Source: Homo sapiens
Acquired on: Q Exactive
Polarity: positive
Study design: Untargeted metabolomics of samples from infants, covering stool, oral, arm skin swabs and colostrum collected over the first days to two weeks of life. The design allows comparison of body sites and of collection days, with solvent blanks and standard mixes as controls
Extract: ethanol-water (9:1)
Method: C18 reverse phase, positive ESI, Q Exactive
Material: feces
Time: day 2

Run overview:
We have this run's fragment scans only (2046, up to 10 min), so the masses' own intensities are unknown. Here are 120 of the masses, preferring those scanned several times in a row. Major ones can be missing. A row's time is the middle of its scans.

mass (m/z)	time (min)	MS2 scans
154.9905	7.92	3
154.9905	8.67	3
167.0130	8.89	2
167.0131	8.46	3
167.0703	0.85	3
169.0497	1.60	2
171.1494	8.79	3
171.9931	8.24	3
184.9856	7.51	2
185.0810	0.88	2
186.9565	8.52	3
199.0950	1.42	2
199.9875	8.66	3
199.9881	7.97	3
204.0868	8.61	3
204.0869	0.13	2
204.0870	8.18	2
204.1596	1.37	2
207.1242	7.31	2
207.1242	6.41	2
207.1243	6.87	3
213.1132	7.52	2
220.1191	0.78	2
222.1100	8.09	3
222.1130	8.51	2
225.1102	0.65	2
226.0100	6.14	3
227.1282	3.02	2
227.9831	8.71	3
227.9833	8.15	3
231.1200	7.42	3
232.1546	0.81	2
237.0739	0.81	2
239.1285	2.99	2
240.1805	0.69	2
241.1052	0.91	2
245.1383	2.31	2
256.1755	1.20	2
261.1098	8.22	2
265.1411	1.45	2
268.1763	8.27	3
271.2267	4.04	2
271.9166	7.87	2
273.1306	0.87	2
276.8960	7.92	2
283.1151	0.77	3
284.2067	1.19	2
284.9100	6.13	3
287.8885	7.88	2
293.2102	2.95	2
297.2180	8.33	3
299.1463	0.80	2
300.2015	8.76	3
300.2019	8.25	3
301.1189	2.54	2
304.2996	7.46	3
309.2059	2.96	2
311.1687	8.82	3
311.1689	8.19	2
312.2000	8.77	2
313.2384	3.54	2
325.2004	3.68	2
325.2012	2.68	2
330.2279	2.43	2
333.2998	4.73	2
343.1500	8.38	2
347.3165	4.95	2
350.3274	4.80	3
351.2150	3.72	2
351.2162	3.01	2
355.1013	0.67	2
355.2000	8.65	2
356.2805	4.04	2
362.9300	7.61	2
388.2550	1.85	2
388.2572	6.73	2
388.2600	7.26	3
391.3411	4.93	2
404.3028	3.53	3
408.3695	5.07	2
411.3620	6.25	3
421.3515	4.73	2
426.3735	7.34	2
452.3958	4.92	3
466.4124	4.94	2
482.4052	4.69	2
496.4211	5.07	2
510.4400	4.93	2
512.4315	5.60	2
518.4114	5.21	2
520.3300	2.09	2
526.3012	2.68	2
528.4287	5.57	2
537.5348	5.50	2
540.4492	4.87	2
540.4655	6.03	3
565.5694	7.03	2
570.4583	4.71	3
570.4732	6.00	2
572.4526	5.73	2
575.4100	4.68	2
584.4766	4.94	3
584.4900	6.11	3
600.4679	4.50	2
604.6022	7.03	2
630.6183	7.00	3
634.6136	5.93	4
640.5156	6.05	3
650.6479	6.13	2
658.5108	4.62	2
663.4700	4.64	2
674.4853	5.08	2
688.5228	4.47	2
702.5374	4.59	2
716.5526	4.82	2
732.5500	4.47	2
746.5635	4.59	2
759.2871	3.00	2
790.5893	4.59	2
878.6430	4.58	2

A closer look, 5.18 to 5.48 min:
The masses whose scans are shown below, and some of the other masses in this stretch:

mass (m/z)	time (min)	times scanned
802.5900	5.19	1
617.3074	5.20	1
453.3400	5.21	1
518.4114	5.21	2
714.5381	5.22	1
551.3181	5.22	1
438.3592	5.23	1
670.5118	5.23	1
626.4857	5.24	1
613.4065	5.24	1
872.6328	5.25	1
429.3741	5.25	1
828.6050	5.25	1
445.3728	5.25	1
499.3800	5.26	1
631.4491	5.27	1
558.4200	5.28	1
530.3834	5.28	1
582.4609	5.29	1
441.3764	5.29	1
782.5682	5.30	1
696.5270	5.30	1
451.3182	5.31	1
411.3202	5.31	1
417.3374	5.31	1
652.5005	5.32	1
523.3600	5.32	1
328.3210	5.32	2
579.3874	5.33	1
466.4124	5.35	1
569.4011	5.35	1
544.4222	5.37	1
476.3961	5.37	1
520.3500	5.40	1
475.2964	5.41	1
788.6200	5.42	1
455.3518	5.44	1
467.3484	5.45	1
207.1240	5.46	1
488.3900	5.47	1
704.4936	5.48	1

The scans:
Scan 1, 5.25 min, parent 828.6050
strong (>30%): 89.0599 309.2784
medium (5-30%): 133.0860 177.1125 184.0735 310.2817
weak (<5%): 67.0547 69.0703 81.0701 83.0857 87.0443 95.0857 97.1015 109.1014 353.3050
[M+NH4]+ of C42H82O14; a weak lead is CCCCCCCCC=CCCCCCCCC(=O)OCCOCCOCCOCCOCCOCCOCCOCCOCCOCCOCCOCCO or something close to it.
Assigned peaks: 309.2784 C20H37O2+ | 177.1125 C8H17O4+ | 133.0860 C6H13O3+ | 95.0857 C7H11+ | 89.0599 C4H9O2+ | 87.0443 C4H7O2+ | 69.0703 C5H9+

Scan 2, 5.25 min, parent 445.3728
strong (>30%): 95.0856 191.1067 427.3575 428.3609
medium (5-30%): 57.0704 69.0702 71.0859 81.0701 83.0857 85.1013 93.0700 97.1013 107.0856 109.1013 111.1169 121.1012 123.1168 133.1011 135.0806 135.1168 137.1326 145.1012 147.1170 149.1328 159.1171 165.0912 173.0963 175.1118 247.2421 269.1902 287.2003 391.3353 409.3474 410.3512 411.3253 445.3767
By mass alone: 159.1171 C12H15+, 149.1328 C11H17+, 147.1170 C11H15+, 145.1012 C11H13+, 137.1326 C10H17+, 135.1168 C10H15+, 133.1011 C10H13+, 123.1168 C9H15+, 121.1012 C9H13+, 111.1169 C8H15+, 109.1013 C8H13+, 107.0856 C8H11+, 97.1013 C7H13+, 95.0856 C7H11+, 93.0700 C7H9+, 85.1013 C6H13+, 83.0857 C6H11+, 81.0701 C6H9+, 71.0859 C5H11+, 69.0702 C5H9+, 57.0704 C4H9+.

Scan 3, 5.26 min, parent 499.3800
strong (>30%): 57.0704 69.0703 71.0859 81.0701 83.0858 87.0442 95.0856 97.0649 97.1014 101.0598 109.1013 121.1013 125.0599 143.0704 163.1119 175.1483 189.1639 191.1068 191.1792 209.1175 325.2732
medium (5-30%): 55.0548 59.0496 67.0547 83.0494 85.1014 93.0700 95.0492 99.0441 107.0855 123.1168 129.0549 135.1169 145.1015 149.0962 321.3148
Ion formula probably C32H51O4+. A better scan would help confirm this.
Assigned peaks: 325.2732 C20H37O3+ | 321.3148 C22H41O+ | 209.1175 C12H17O3+ | 191.1792 C14H23+ | 191.1068 C12H15O2+ | 189.1639 C14H21+ | 175.1483 C13H19+ | 163.1119 C11H15O+ | 149.0962 C10H13O+ | 145.1015 C11H13+ | 143.0704 C7H11O3+ | 135.1169 C10H15+ | 129.0549 C6H9O3+ | 125.0599 C7H9O2+ | 123.1168 C9H15+ | 121.1013 C9H13+ | 109.1013 C8H13+ | 107.0855 C8H11+ | 101.0598 C5H9O2+ | 99.0441 C5H7O2+ | 97.1014 C7H13+ | 97.0649 C6H9O+ | 95.0856 C7H11+ | 95.0492 C6H7O+ | 93.0700 C7H9+ | 87.0442 C4H7O2+ | 85.1014 C6H13+ | 83.0858 C6H11+ | 83.0494 C5H7O+ | 81.0701 C6H9+ | 71.0859 C5H11+ | 69.0703 C5H9+ | 67.0547 C5H7+ | 59.0496 C3H7O+ | 57.0704 C4H9+ | 55.0548 C4H7+

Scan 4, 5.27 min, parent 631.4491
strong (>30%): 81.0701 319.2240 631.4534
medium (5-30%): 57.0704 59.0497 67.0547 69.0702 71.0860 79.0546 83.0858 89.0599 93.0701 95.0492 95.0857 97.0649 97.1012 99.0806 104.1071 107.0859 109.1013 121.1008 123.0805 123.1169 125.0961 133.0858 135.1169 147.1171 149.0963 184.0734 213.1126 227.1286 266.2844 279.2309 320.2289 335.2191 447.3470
By mass alone: 147.1171 C11H15+, 135.1169 C10H15+, 123.1169 C9H15+, 121.1008 C9H13+, 109.1013 C8H13+, 107.0859 C8H11+, 104.1071 C5H14NO+, 97.1012 C7H13+, 95.0857 C7H11+, 93.0701 C7H9+, 89.0599 C4H9O2+, 83.0858 C6H11+, 81.0701 C6H9+, 79.0546 C6H7+, 71.0860 C5H11+, 69.0702 C5H9+, 67.0547 C5H7+, 59.0497 C3H7O+, 57.0704 C4H9+. Commonly read as 104.1071 (choline), 89.0599 (polyethylene glycol unit), though other structures fit.

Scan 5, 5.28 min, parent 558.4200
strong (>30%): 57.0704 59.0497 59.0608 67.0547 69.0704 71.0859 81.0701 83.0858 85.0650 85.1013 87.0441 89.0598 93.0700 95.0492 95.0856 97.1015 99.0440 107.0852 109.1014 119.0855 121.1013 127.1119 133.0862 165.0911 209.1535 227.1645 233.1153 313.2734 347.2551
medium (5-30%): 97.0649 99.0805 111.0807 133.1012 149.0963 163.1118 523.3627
By mass alone: 133.1012 C10H13+, 121.1013 C9H13+, 119.0855 C9H11+, 109.1014 C8H13+, 107.0852 C8H11+, 97.1015 C7H13+, 95.0856 C7H11+, 93.0700 C7H9+, 89.0598 C4H9O2+, 87.0441 C4H7O2+, 85.1013 C6H13+, 83.0858 C6H11+, 81.0701 C6H9+, 71.0859 C5H11+, 69.0704 C5H9+, 67.0547 C5H7+, 59.0608 C2H7N2+, 59.0497 C3H7O+, 57.0704 C4H9+. Commonly read as 89.0598 (polyethylene glycol unit), though other structures fit.

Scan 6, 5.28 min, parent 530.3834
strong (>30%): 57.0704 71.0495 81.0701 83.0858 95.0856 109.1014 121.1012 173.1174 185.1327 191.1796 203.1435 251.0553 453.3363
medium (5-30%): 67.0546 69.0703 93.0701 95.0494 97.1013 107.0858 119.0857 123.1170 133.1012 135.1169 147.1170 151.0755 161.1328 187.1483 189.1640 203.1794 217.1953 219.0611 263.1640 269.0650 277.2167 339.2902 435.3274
Ion C32H52NO5+, likely [M+NH4]+ of C32H48O5; structure open. A better scan would help confirm this.
Assigned peaks: 453.3363 C30H45O3+ (C2H7NO2 lost) | 435.3274 C30H43O2+ | 339.2902 C21H39O3+ | 277.2167 C18H29O2+ | 263.1640 C16H23O3+ | 217.1953 C16H25+ | 203.1794 C15H23+ | 203.1435 C14H19O+ | 191.1796 C14H23+ | 189.1640 C14H21+ | 187.1483 C14H19+ | 185.1327 C14H17+ | 173.1174 C9H17O3+ | 161.1328 C12H17+ | 151.0755 C9H11O2+ | 147.1170 C11H15+ | 135.1169 C10H15+ | 133.1012 C10H13+ | 123.1170 C9H15+ | 121.1012 C9H13+ | 119.0857 C9H11+ | 109.1014 C8H13+ | 107.0858 C8H11+ | 97.1013 C7H13+ | 95.0856 C7H11+ | 95.0494 C6H7O+ | 93.0701 C7H9+ | 83.0858 C6H11+ | 81.0701 C6H9+ | 71.0495 C4H7O+ | 69.0703 C5H9+ | 67.0546 C5H7+ | 57.0704 C4H9+

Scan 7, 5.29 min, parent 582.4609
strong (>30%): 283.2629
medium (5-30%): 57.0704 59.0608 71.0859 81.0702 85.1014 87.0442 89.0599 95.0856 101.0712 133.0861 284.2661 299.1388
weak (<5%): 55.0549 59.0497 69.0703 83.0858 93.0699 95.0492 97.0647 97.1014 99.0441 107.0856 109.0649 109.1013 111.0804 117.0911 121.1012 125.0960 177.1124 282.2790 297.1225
[M+NH4]+ of C30H60O9; a weak lead is CCCCCCCCCCCCCCCC(=O)OCCOCCOCCOCCOCCOCCOCCO or something close to it.
Assigned peaks: 283.2629 C18H35O2+ | 133.0861 C6H13O3+ | 107.0856 C8H11+ | 95.0856 C7H11+ | 89.0599 C4H9O2+ | 87.0442 C4H7O2+ | 85.1014 C6H13+ | 83.0858 C6H11+ | 81.0702 C6H9+ | 71.0859 C5H11+ | 69.0703 C5H9+ | 57.0704 C4H9+

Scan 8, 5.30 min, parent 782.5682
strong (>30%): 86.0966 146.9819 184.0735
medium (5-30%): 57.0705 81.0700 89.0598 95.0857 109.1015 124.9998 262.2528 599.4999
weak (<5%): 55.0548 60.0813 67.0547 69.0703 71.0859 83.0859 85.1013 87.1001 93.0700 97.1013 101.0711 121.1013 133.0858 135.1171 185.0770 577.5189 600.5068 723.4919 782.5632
Composition C42H82NNaO8P+; not identified further. Class: Glycerophospholipids.
Assigned peaks: 782.5632 C42H82NNaO8P+ precursor | 262.2528 C18H32N+ | 146.9819 C2H5NaO4P+ | 109.1015 C8H13+ | 95.0857 C7H11+ | 86.0966 C5H12N+ | 83.0859 C6H11+ | 81.0700 C6H9+ | 57.0705 C4H9+

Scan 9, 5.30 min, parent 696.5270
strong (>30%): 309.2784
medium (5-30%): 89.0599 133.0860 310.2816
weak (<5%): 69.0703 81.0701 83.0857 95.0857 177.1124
[M+NH4]+ of C36H70O11; a weak lead is CCCCCCCCC=CCCCCCCCC(=O)OCCOCCOCCOCCOCCOCCOCCOCCOCCO or something close to it. Class: Fatty Acyls.
Assigned peaks: 309.2784 C20H37O2+ | 133.0860 C6H13O3+ | 89.0599 C4H9O2+

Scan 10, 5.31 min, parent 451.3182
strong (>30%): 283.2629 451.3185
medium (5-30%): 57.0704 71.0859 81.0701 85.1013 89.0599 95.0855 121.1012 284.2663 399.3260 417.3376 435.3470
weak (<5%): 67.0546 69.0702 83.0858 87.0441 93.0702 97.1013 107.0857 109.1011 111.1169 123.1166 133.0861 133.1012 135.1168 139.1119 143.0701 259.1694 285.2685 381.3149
By mass alone: 121.1012 C9H13+, 95.0855 C7H11+, 89.0599 C4H9O2+, 85.1013 C6H13+, 81.0701 C6H9+, 71.0859 C5H11+, 57.0704 C4H9+. Tentative formulas, best first: C30H43O3+, score 0.40; C25H43N2O5+, score 0.28.

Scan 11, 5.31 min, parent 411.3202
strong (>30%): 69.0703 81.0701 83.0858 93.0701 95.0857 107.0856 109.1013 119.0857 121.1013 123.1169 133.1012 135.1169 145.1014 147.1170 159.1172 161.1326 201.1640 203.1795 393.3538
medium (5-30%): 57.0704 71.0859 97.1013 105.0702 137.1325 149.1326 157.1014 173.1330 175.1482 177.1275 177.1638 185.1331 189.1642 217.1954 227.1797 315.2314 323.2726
By mass alone: 173.1330 C13H17+, 161.1326 C12H17+, 159.1172 C12H15+, 157.1014 C12H13+, 149.1326 C11H17+, 147.1170 C11H15+, 145.1014 C11H13+, 137.1325 C10H17+, 135.1169 C10H15+, 133.1012 C10H13+, 123.1169 C9H15+, 121.1013 C9H13+, 119.0857 C9H11+, 109.1013 C8H13+, 107.0856 C8H11+, 105.0702 C8H9+, 97.1013 C7H13+, 95.0857 C7H11+, 93.0701 C7H9+, 83.0858 C6H11+, 81.0701 C6H9+, 71.0859 C5H11+, 69.0703 C5H9+, 57.0704 C4H9+. Tentative formulas, best first: C23H43N2O4+, score 0.19.

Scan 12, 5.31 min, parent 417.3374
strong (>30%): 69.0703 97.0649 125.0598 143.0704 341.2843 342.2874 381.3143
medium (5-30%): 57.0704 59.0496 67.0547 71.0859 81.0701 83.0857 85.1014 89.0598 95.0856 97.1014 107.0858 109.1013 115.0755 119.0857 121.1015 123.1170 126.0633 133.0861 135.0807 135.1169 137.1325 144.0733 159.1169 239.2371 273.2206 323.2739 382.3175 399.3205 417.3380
Ion C27H45O3+, likely [M+H]+ of C27H44O3; structure open.
Chance of each structure for C27H44O3 [M+H]+: Calcitriol, C=C1C(=CC=C2CCCC3(C)C2CCC3C(C)CCCC(C)(C)O)CC(O)CC1O: 0.11 | Paricalcitol, CC(C=CC(C)C(C)(C)O)C1CCC2C(=CC=C3CC(O)CC(O)C3)CCCC21C: 0.05 | C=C1CCC(O)C(O)C1=CC=C1CCCC2(C)C1CCC2C(C)CCCC(C)(C)O: 0.04 | Secalciferol, C=C1CCC(O)CC1=CC=C1CCCC2(C)C1CCC2C(C)CCC(O)C(C)(C)O: 0.03 | other: 0.77
Assigned peaks: 417.3380 C27H45O3+ precursor | 381.3143 C27H41O+ (2 H2O lost) | 341.2843 C24H37O+ (C3H8O2 lost) | 323.2739 C24H35+ | 273.2206 C19H29O+ | 239.2371 C16H31O+ | 159.1169 C12H15+ | 143.0704 C7H11O3+ | 137.1325 C10H17+ | 135.1169 C10H15+ | 135.0807 C9H11O+ | 125.0598 C7H9O2+ | 123.1170 C9H15+ | 121.1015 C9H13+ | 119.0857 C9H11+ | 115.0755 C6H11O2+ | 109.1013 C8H13+ | 107.0858 C8H11+ | 97.1014 C7H13+ | 97.0649 C6H9O+ | 95.0856 C7H11+ | 85.1014 C6H13+ | 83.0857 C6H11+ | 81.0701 C6H9+ | 71.0859 C5H11+ | 69.0703 C5H9+ | 67.0547 C5H7+ | 59.0496 C3H7O+ | 57.0704 C4H9+

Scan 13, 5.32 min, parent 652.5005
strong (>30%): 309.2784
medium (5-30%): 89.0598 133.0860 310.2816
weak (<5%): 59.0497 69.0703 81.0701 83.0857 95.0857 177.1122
[M+NH4]+ of C34H66O10; a weak lead is CCCCCCCCC=CCCCCCCCC(=O)OCCOCCOCCOCCOCCOCCOCCOCCO or something close to it. Class: Fatty Acyls.
Assigned peaks: 309.2784 C20H37O2+

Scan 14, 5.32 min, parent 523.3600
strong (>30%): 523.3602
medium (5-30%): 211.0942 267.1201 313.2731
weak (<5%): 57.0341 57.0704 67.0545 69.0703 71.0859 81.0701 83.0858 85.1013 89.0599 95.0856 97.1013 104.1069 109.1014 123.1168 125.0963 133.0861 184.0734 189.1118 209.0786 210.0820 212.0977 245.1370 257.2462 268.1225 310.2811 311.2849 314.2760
Ion formula probably C28H52NaO7+.
Assigned peaks: 523.3602 C28H52NaO7+ precursor | 313.2731 C19H37O3+ | 267.1201 C12H20NaO5+ | 211.0942 C9H16NaO4+ | 209.0786 C9H14NaO4+ | 109.1014 C8H13+ | 97.1013 C7H13+ | 95.0856 C7H11+ | 85.1013 C6H13+ | 83.0858 C6H11+ | 81.0701 C6H9+ | 71.0859 C5H11+ | 57.0704 C4H9+

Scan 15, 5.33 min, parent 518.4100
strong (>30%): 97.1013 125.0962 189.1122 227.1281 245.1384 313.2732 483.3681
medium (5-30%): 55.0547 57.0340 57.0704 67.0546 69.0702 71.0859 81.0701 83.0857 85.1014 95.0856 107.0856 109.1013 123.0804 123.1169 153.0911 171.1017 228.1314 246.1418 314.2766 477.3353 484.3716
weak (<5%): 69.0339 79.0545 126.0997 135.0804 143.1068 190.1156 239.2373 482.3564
Ion formula probably C28H56NO7+.
Assigned peaks: 483.3681 C28H51O6+ (H2O + NH3 lost) | 313.2732 C19H37O3+ | 245.1384 C12H21O5+ | 227.1281 C12H19O4+ | 189.1122 C9H17O4+ | 171.1017 C9H15O3+ | 153.0911 C9H13O2+ | 135.0804 C9H11O+ | 125.0962 C8H13O+ | 123.1169 C9H15+ | 123.0804 C8H11O+ | 109.1013 C8H13+ | 107.0856 C8H11+ | 97.1013 C7H13+ | 95.0856 C7H11+ | 85.1014 C6H13+ | 83.0857 C6H11+ | 81.0701 C6H9+ | 71.0859 C5H11+ | 69.0702 C5H9+ | 67.0546 C5H7+ | 57.0704 C4H9+ | 57.0340 C3H5O+ | 55.0547 C4H7+

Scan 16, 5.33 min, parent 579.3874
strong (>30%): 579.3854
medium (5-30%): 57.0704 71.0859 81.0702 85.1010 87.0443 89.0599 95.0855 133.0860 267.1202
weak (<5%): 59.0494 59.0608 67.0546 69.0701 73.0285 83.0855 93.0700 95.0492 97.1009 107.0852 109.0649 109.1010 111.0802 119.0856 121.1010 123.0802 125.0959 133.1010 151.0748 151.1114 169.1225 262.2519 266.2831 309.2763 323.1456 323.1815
Ion C31H56NaO8+, likely [M+Na]+ of C31H56O8; structure open. A better scan would help confirm this.
Assigned peaks: 579.3854 C31H56NaO8+ precursor | 323.1815 C16H28NaO5+ | 323.1456 C15H24NaO6+ | 309.2763 C18H38NaO2+ | 267.1202 C12H20NaO5+ | 169.1225 C10H17O2+ | 151.1114 C10H15O+ | 151.0748 C9H11O2+ | 133.1010 C10H13+ | 125.0959 C8H13O+ | 123.0802 C8H11O+ | 121.1010 C9H13+ | 119.0856 C9H11+ | 111.0802 C7H11O+ | 109.1010 C8H13+ | 109.0649 C7H9O+ | 107.0852 C8H11+ | 97.1009 C7H13+ | 95.0855 C7H11+ | 95.0492 C6H7O+ | 93.0700 C7H9+ | 87.0443 C4H7O2+ | 85.1010 C6H13+ | 83.0855 C6H11+ | 81.0702 C6H9+ | 73.0285 C3H5O2+ | 71.0859 C5H11+ | 69.0701 C5H9+ | 67.0546 C5H7+ | 59.0494 C3H7O+ | 57.0704 C4H9+

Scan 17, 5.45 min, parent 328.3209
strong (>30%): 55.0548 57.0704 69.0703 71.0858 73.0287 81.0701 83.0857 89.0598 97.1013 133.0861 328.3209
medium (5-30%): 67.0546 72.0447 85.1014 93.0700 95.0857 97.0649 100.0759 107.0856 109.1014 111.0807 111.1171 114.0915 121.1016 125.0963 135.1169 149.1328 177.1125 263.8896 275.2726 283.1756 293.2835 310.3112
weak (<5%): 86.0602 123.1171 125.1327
Ion C20H42NO2+, likely [M+H]+ of C20H41NO2; structure open.
Assigned peaks: 328.3209 C20H42NO2+ precursor | 310.3112 C20H40NO+ (H2O lost) | 293.2835 C20H37O+ (H2O + NH3 lost) | 275.2726 C20H35+ (2 H2O + NH3 lost) | 149.1328 C11H17+ | 135.1169 C10H15+ | 125.1327 C9H17+ | 125.0963 C8H13O+ | 123.1171 C9H15+ | 121.1016 C9H13+ | 114.0915 C6H12NO+ | 111.1171 C8H15+ | 111.0807 C7H11O+ | 109.1014 C8H13+ | 107.0856 C8H11+ | 100.0759 C5H10NO+ | 97.1013 C7H13+ | 97.0649 C6H9O+ | 95.0857 C7H11+ | 93.0700 C7H9+ | 86.0602 C4H8NO+ | 85.1014 C6H13+ | 83.0857 C6H11+ | 81.0701 C6H9+ | 73.0287 C3H5O2+ | 72.0447 C3H6NO+ | 71.0858 C5H11+ | 69.0703 C5H9+ | 67.0546 C5H7+ | 57.0704 C4H9+ | 55.0548 C4H7+

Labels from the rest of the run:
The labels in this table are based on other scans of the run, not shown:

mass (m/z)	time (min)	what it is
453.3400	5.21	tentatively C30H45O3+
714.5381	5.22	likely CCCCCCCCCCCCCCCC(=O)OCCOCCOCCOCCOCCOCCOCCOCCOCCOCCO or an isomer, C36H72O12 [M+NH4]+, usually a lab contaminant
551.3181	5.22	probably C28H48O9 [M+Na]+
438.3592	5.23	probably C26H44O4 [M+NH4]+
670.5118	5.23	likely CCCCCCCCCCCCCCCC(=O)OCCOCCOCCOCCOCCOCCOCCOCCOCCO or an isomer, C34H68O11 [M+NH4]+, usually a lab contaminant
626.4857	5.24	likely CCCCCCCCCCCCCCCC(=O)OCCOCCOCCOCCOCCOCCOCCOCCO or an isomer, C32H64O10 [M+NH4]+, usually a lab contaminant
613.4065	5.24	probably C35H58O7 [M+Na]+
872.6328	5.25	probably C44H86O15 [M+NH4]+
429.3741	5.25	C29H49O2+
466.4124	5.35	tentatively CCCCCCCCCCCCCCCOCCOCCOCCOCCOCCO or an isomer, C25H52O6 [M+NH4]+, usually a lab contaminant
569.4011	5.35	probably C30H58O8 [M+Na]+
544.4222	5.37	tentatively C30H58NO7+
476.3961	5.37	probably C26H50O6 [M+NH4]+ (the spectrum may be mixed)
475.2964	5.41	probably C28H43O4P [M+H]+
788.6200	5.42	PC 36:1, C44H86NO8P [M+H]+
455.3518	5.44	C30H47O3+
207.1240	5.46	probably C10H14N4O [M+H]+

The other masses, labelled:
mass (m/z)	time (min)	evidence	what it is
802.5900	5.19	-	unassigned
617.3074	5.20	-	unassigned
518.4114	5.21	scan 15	tentatively C28H56NO7+
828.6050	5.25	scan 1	tentatively CCCCCCCCC=CCCCCCCCC(=O)OCCOCCOCCOCCOCCOCCOCCOCCOCCOCCOCCOCCO or an isomer, C42H82O14 [M+NH4]+, usually a lab contaminant
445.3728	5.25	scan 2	unassigned
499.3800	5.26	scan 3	tentatively C32H51O4+
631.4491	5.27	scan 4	unassigned
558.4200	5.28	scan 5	unassigned
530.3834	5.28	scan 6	probably C32H48O5 [M+NH4]+
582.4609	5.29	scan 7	tentatively CCCCCCCCCCCCCCCC(=O)OCCOCCOCCOCCOCCOCCOCCO or an isomer, C30H60O9 [M+NH4]+, usually a lab contaminant
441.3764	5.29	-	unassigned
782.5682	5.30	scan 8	C42H82NNaO8P+
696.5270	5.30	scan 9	tentatively CCCCCCCCC=CCCCCCCCC(=O)OCCOCCOCCOCCOCCOCCOCCOCCOCCO or an isomer, C36H70O11 [M+NH4]+, usually a lab contaminant
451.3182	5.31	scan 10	unassigned
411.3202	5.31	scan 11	unassigned
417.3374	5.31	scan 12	probably C27H44O3 [M+H]+
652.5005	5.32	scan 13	tentatively CCCCCCCCC=CCCCCCCCC(=O)OCCOCCOCCOCCOCCOCCOCCOCCO or an isomer, C34H66O10 [M+NH4]+, usually a lab contaminant
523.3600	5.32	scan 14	tentatively C28H52NaO7+
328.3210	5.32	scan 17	probably C20H41NO2 [M+H]+
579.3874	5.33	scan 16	probably C31H56O8 [M+Na]+
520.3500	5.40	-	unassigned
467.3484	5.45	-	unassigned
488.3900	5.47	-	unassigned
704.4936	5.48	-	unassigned